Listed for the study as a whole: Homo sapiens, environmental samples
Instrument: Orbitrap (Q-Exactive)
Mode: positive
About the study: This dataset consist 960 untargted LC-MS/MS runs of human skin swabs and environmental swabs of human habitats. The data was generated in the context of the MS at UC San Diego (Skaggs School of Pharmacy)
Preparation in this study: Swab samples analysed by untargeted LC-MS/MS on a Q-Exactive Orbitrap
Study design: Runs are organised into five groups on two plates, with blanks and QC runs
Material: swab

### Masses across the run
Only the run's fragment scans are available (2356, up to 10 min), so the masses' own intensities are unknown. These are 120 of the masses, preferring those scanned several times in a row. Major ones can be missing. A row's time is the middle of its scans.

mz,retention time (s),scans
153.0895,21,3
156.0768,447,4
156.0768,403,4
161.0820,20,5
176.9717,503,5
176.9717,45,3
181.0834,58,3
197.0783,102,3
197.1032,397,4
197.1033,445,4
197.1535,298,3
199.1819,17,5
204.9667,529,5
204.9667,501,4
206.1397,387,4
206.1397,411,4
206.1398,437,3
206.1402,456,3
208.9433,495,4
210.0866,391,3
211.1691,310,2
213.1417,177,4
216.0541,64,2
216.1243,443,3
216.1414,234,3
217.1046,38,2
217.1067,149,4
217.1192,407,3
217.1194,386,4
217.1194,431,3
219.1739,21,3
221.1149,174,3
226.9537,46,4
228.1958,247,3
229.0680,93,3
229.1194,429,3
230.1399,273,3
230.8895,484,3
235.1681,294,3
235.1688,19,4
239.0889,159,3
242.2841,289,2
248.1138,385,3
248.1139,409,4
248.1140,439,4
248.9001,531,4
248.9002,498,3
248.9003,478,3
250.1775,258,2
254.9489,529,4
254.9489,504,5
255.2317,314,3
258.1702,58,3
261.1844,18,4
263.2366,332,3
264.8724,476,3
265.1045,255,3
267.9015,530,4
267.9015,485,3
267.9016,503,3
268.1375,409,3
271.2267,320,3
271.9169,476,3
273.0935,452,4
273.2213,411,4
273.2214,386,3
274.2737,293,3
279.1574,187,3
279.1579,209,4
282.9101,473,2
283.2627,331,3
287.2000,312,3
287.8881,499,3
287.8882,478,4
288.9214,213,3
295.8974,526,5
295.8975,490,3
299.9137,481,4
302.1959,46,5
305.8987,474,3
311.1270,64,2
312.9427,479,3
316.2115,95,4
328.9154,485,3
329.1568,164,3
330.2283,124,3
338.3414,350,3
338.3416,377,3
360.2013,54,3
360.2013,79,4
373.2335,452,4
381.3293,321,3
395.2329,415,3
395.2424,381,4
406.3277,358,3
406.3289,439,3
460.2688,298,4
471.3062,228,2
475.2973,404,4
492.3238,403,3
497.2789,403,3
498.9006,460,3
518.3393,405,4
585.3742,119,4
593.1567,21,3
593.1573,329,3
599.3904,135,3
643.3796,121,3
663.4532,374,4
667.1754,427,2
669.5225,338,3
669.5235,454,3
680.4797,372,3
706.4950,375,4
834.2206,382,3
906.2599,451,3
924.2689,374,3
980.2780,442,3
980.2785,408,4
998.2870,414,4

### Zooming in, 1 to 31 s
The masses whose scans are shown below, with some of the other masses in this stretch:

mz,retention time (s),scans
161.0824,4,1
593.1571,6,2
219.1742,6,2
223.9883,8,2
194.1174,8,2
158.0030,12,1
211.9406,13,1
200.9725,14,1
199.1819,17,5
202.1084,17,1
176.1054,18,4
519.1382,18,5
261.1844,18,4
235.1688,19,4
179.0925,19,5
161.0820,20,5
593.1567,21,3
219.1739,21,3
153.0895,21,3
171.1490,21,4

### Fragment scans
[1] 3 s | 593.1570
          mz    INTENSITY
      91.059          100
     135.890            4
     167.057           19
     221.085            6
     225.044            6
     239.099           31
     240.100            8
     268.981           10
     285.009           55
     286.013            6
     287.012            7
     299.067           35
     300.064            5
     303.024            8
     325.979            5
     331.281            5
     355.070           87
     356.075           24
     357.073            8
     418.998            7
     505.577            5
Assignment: Reads as siloxane background ion. (p = 0.95)

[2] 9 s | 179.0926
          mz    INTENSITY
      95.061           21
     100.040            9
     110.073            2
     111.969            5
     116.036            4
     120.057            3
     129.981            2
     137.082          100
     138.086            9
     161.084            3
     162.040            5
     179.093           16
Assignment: Tentative composition C8H11N4O+. (p = 0.80).
Peak assignments:
  95.061 C5H7N2+ (loss of C3H4N2O)
  137.082 C6H9N4+ (loss of C2H2O)
  179.093 C8H11N4O+ precursor

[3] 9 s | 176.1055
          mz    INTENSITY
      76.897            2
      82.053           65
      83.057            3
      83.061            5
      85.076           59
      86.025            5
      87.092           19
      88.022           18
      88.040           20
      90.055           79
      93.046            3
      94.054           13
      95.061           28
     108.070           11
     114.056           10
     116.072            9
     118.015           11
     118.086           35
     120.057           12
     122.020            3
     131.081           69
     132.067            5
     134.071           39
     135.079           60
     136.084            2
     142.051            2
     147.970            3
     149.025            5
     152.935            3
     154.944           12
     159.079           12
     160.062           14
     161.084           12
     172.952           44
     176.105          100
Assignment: Neutral losses: NH3 to 159.079. Fragments with one fitting formula: 134.071 C7H8N3+, 88.040 C3H6NO2+, 87.092 C4H11N2+.

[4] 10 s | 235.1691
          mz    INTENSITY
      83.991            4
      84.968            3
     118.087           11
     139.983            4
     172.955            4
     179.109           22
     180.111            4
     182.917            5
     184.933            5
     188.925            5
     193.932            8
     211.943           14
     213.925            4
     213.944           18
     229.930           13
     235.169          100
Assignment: Composition C15H23O2+; not identified further. This scan alone may not settle the call.

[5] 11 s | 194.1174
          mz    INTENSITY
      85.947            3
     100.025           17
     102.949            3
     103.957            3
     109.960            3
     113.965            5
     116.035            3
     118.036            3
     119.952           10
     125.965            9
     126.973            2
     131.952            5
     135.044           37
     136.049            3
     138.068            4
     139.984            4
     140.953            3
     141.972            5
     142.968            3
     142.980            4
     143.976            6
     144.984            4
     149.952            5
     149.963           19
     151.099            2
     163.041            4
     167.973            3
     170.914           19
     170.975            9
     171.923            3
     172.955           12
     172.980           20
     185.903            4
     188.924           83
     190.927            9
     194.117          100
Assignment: Tentative composition C11H16NO2+.

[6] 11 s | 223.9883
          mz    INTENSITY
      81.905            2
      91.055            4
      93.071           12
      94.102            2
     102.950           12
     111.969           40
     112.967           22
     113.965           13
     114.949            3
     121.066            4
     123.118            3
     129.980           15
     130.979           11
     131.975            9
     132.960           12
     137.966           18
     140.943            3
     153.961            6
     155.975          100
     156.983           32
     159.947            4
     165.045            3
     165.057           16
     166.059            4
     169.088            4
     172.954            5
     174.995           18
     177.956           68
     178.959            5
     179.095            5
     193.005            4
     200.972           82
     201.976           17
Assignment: Reads as inorganic or metal-containing ion. (p = 0.80)

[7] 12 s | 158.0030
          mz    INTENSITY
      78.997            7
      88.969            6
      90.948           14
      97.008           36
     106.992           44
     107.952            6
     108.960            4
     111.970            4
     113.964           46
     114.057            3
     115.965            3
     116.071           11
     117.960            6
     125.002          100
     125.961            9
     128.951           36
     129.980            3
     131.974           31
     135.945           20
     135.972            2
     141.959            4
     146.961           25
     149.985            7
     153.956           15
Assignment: Reads as inorganic or metal-containing ion. (p = 0.80)

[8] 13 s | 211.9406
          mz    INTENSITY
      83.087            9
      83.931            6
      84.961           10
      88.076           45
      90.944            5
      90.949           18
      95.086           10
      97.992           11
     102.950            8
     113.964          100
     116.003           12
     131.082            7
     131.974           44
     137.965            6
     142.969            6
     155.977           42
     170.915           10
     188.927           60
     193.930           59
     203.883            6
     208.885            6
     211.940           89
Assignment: Reads as inorganic or metal-containing ion. (p = 0.65)

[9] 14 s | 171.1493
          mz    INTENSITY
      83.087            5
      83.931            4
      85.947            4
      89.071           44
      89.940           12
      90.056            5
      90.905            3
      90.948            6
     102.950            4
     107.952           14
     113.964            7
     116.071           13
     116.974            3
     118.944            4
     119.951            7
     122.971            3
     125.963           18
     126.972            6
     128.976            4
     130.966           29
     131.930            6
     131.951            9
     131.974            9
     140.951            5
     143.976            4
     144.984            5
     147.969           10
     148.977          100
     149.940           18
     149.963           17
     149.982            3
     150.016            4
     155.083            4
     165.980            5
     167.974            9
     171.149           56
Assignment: Tentative composition C9H19N2O+. This scan alone may not settle the call. Some main peaks are unassigned, so the spectrum may be mixed.

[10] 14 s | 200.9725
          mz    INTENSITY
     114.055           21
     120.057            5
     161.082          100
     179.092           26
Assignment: Reads as inorganic or metal-containing ion. This scan alone may not settle the call. (p = 0.78)

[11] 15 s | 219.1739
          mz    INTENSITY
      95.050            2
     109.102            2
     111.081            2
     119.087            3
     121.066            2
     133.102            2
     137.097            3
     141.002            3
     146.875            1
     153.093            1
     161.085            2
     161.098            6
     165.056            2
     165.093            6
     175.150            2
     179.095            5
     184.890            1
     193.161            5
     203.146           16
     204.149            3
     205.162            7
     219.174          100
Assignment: Tentative composition C15H23O+.

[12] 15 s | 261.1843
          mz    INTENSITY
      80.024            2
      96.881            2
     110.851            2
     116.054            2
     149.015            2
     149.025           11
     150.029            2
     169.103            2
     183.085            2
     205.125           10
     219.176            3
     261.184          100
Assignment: Tentative composition C17H25O2+. This scan alone may not settle the call.

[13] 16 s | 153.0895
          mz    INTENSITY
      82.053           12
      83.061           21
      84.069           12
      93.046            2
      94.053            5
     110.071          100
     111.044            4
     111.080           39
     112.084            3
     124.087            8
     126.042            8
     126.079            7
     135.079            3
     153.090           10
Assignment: Neutral losses: C2H2O to 111.080. Fragments with one fitting formula: 124.087 C6H10N3+, 110.071 C5H8N3+, 83.061 C4H7N2+.

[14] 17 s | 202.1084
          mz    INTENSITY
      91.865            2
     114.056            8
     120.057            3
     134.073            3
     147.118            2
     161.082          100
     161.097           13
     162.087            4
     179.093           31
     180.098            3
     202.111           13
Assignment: Composition C10H12N5+; not identified further. This scan alone may not settle the call. (p = 0.97).
Peak assignments:
  161.082 C8H9N4+ (loss of C2H3N)
  202.111 C10H12N5+ precursor

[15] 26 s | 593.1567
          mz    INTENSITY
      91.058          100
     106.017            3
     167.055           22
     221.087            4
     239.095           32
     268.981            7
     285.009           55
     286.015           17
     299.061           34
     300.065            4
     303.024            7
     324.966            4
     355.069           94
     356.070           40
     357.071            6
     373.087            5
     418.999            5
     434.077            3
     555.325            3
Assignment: Reads as siloxane background ion. (p = 0.95)

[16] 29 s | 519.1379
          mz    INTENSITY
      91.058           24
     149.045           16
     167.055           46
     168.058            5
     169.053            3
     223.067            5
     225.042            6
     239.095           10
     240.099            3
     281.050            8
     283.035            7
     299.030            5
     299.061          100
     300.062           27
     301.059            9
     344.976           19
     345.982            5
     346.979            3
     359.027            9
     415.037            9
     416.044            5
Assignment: Reads as siloxane background ion. (p = 0.95)

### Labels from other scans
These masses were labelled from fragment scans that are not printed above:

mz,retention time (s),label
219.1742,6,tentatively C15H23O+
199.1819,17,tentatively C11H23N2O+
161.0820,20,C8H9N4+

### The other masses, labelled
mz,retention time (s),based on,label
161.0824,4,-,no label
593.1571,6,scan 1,probably a siloxane background ion
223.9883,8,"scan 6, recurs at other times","probably an inorganic or metal-containing ion (perhaps background, or a peak's tail)"
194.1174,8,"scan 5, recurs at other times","tentatively C11H16NO2+ (perhaps background, or a peak's tail)"
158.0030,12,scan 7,probably an inorganic or metal-containing ion
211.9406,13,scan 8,probably an inorganic or metal-containing ion
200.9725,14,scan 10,probably an inorganic or metal-containing ion
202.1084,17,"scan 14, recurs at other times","probably C10H12N5+ (perhaps background, or a peak's tail)"
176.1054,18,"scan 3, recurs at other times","no label (perhaps background, or a peak's tail)"
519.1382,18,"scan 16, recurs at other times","probably a siloxane background ion (perhaps background, or a peak's tail)"
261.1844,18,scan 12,tentatively C17H25O2+
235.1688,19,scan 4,probably C15H23O2+
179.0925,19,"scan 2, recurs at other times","tentatively C8H11N4O+ (perhaps background, or a peak's tail)"
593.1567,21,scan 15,probably a siloxane background ion
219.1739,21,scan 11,tentatively C15H23O+
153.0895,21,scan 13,no label
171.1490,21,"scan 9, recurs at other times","tentatively C9H19N2O+ (the spectrum may be mixed) (perhaps background, or a peak's tail)"